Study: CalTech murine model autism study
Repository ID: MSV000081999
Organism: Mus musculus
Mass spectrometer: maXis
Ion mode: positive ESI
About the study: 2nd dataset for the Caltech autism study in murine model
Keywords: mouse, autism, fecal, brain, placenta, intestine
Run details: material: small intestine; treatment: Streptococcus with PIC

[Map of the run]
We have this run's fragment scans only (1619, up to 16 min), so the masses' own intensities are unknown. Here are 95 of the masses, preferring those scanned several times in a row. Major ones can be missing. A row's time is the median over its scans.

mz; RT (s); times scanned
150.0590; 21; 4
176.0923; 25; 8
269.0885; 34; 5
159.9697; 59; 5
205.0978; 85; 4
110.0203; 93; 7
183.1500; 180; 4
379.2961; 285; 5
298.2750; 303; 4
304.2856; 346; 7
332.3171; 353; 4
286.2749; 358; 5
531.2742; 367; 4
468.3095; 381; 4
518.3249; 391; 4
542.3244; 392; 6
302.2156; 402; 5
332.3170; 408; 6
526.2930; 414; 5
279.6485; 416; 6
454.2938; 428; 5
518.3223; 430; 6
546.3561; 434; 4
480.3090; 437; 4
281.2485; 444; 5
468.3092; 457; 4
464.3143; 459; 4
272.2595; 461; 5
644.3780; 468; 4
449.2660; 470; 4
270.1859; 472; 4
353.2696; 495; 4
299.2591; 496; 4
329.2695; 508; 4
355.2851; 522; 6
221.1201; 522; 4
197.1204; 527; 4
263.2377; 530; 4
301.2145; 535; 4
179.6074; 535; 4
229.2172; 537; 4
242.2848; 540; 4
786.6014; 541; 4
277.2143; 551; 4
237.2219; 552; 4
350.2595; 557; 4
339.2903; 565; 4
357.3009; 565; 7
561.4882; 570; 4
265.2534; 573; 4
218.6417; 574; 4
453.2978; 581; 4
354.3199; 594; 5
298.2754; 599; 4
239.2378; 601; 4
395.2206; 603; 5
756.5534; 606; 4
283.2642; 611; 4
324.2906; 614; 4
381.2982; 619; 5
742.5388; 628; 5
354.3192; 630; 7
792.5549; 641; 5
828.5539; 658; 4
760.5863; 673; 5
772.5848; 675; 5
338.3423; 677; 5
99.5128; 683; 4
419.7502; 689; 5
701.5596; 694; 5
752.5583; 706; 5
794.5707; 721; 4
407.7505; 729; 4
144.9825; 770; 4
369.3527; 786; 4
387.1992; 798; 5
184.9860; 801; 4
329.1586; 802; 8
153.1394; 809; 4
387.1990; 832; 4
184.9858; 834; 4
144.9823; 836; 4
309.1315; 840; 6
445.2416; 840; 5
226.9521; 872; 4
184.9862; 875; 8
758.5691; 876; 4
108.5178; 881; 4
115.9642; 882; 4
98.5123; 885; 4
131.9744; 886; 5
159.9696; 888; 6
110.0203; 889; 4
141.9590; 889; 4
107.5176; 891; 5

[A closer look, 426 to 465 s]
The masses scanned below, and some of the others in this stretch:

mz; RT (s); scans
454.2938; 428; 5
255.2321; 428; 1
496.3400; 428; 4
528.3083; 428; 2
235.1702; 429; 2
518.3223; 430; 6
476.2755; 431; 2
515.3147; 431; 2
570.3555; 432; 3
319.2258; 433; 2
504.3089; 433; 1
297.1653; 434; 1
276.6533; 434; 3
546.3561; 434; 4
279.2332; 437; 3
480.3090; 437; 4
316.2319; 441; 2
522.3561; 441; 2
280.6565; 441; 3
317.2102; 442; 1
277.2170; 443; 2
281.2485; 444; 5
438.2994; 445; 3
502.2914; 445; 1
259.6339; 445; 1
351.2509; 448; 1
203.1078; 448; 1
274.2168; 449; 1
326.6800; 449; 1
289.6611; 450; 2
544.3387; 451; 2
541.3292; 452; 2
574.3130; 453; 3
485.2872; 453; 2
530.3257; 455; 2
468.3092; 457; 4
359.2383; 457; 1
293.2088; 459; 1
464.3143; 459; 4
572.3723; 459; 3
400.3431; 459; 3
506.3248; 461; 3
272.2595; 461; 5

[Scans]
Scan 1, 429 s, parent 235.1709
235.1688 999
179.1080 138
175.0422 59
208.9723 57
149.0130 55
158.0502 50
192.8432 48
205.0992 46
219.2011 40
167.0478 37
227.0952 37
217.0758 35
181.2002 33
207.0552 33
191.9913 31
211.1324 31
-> Ion formula probably C15H23O2+. This scan alone may not settle the call.

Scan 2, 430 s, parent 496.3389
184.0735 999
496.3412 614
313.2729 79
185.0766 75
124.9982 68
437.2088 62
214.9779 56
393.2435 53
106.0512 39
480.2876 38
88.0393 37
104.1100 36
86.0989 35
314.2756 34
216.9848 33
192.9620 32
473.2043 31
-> Composition C24H51NO7P+; not identified further. This scan alone may not settle the call. Estimated probability 0.94.
Annotated peaks: 184.0735 = C5H15NO4P+ | 313.2729 = C19H37O3+ | 496.3412 = C24H51NO7P+ precursor

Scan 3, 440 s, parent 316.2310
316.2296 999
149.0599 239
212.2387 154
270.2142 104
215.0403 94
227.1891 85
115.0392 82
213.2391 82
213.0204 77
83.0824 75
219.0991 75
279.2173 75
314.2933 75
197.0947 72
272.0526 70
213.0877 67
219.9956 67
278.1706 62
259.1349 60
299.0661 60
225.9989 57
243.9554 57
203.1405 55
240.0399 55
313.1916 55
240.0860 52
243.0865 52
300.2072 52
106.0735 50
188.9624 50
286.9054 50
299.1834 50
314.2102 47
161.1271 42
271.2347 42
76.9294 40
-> Ion formula probably C17H34NO2S+. This scan alone may not settle the call.

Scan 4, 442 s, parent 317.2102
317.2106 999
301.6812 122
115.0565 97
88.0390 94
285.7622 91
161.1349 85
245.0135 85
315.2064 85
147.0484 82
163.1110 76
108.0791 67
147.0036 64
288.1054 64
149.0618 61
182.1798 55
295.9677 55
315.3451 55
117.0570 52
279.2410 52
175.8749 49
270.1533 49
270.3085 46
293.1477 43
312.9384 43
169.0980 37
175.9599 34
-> Ion formula probably C18H30NaO3+. Another ion of the same compound would help confirm this.

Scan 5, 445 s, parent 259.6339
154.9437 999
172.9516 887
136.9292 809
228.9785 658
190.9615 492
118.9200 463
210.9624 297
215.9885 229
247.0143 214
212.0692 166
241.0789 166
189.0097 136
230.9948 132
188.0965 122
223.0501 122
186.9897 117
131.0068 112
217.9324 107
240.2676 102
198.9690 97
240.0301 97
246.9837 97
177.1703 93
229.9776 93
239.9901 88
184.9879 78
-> Reads as inorganic or metal-containing ion. Estimated probability 0.80.

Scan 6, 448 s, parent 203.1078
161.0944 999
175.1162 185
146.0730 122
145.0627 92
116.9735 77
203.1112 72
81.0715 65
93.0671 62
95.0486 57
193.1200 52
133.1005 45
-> Ion formula probably C13H15O2+. Another ion of the same compound would help confirm this. Some main peaks are unassigned, so the spectrum may be mixed.

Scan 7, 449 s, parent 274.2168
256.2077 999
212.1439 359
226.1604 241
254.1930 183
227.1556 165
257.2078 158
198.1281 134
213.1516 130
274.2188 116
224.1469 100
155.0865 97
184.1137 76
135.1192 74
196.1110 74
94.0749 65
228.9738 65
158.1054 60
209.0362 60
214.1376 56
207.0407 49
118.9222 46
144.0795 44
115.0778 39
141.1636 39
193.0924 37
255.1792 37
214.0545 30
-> Formula candidates: C18H28NO+ 0.96. Top candidate: [M+H]+ of C18H27NO. Assuming C18H28NO+: fragment formulas: 256.2077 C18H26N+, 226.1604 C16H20N+, 212.1439 C15H18N+.

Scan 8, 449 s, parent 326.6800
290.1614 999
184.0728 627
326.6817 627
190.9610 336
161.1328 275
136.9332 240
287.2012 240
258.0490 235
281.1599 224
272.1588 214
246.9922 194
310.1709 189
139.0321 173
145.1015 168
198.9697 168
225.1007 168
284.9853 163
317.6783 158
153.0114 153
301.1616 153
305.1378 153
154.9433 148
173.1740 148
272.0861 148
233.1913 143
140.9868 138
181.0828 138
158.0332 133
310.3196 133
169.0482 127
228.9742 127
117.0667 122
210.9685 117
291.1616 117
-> No confident match or formula.

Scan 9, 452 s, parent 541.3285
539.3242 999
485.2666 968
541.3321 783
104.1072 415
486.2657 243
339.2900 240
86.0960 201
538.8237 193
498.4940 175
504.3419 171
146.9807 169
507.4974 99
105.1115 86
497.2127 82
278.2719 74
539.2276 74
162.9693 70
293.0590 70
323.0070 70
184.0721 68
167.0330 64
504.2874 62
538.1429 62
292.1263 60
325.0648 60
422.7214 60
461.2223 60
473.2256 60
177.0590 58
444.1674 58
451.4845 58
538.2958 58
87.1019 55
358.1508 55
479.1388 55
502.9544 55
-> Mass differences fit C4H8 to 485.2666. By mass alone: 104.1072 C5H14NO+, 86.0960 C5H12N+. Often a marker: 104.1072 (choline); isomers are possible.

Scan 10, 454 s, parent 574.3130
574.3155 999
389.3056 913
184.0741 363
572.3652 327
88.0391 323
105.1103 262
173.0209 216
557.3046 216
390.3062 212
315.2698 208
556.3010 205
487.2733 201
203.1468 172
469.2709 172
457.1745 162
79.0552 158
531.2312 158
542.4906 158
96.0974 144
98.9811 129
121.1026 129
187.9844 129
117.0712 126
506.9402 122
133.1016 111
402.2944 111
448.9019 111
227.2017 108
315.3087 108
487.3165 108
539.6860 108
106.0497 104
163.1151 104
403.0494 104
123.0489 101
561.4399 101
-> Likely the lipid LPS 20:1 (C26H50NO9P, [M+Na]+). Estimated probability 0.74.
Annotated peaks: 79.0552 = C6H7+ | 88.0391 = C3H6NO2+ | 106.0497 = C3H8NO3+ | 133.1016 = C10H13+ | 227.2017 = C14H27O2+ | 315.2698 = C22H35O+ | 389.3056 = C25H41O3+ | 487.3165 = C24H49NaO6P+ | 556.3010 = C26H48NNaO8P+ | 574.3155 = C26H50NNaO9P+ precursor

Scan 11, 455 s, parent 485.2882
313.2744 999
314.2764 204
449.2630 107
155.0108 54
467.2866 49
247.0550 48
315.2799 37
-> Tentatively the lipid LPG 16:0 (C22H45O9P, [M+H]+). This scan alone may not settle the call. Estimated probability 0.69.
Annotated peaks: 155.0108 = C3H8O5P+ | 313.2744 = C19H37O3+

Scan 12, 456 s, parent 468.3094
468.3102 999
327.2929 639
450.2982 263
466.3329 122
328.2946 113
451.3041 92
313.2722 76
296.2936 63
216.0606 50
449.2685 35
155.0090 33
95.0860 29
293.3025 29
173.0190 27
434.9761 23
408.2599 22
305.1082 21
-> Composition C22H47NO7P+; not identified further. This scan alone may not settle the call.

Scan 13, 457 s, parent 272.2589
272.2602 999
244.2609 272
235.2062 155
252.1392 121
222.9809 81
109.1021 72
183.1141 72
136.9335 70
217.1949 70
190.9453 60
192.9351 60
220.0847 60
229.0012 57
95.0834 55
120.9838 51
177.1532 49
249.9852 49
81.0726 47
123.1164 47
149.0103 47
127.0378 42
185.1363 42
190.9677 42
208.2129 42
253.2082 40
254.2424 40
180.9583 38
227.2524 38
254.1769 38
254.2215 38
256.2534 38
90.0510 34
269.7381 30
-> Composition C16H34NO2+; not identified further.

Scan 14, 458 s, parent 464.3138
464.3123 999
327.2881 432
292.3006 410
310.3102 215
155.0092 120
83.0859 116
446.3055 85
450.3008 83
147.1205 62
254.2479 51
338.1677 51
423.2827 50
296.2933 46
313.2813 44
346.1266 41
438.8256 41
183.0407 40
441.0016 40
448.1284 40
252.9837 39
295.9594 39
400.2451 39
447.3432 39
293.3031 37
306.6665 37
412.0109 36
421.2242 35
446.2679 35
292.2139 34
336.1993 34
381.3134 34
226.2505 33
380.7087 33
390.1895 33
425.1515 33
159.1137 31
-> Ion formula probably C23H47NO6P+. Estimated probability 0.55.
Annotated peaks: 83.0859 = C6H11+ | 254.2479 = C16H32NO+ | 292.3006 = C20H38N+ | 310.3102 = C20H40NO+ | 381.3134 = C20H46O4P+ | 446.3055 = C23H45NO5P+ | 450.3008 = C22H45NO6P+ | 464.3123 = C23H47NO6P+ precursor

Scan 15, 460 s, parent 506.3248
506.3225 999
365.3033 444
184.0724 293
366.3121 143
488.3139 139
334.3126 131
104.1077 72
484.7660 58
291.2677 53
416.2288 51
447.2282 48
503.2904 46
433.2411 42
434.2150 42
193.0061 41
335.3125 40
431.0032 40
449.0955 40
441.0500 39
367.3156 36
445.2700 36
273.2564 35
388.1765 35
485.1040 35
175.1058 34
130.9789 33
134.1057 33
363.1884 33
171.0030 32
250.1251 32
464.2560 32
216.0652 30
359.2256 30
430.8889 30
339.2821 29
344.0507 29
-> Ion formula probably C25H49NO7P+.

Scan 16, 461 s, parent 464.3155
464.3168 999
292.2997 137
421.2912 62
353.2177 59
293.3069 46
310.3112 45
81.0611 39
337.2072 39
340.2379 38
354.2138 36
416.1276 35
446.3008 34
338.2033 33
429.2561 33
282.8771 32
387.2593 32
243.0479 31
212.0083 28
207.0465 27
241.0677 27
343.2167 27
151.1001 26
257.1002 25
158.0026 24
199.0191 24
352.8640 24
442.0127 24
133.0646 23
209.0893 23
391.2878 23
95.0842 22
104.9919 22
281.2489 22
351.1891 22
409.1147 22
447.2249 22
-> Composition C23H47NO6P+; not identified further. This scan alone may not settle the call.

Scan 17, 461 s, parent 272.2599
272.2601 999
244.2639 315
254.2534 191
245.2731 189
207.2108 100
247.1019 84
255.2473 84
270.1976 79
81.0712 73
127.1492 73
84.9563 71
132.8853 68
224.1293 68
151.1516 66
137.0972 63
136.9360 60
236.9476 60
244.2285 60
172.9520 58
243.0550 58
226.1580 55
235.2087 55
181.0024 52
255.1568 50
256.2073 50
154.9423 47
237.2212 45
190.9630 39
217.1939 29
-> Ion formula probably C16H34NO2+.

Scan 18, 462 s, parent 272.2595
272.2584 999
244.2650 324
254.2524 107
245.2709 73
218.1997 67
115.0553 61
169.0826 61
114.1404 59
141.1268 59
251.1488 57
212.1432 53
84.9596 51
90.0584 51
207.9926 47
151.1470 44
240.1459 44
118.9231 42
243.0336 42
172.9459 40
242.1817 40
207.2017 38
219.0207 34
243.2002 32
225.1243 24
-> Composition C16H34NO2+; not identified further.

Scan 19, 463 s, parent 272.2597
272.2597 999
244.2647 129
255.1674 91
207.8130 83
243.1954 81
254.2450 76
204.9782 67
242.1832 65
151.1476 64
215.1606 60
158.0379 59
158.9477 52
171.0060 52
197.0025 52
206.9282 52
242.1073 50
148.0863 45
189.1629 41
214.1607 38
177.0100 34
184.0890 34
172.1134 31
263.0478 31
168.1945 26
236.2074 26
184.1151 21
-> Ion formula probably C16H34NO2+.

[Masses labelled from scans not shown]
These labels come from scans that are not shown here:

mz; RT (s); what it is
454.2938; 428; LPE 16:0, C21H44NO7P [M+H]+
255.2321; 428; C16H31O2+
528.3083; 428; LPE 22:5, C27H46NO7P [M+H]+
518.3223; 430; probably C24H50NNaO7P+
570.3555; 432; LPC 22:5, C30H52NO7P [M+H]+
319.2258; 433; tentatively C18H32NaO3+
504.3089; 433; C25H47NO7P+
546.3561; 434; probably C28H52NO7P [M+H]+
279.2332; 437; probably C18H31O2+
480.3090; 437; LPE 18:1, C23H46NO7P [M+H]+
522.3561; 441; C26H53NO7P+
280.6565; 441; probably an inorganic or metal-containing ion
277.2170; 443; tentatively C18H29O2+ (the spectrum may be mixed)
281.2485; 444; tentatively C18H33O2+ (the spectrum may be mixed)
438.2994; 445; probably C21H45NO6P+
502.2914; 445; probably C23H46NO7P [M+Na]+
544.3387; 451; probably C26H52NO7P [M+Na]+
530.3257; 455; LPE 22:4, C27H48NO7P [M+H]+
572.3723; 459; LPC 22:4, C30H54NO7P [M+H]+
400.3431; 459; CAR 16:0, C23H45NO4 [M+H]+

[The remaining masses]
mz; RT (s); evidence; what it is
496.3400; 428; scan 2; probably C24H51NO7P+
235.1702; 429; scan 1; tentatively C15H23O2+
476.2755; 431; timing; probably [M+Na]+ of the molecule that gives 454.2938 (LPE 16:0)
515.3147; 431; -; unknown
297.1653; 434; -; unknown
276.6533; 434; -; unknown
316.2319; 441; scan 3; tentatively C17H34NO2S+
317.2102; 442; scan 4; tentatively C18H30NaO3+
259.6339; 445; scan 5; probably an inorganic or metal-containing ion
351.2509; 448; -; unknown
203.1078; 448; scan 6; tentatively C13H15O2+ (the spectrum may be mixed)
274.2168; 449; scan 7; unknown
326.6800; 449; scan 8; unknown
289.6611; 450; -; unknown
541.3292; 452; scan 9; unknown
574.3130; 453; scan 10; likely LPS 20:1, C26H50NO9P [M+Na]+
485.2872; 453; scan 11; tentatively LPG 16:0, C22H45O9P [M+H]+
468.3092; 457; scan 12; probably C22H47NO7P+
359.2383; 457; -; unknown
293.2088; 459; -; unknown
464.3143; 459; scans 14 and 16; tentatively C23H47NO6P+
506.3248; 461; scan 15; tentatively C25H49NO7P+
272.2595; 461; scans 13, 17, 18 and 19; probably C16H34NO2+

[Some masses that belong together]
- At 428 s, 2 masses probably come from one molecule, LPE 16:0 (C21H44NO7P): 454.2938 [M+H]+ and 476.2755 [M+Na]+.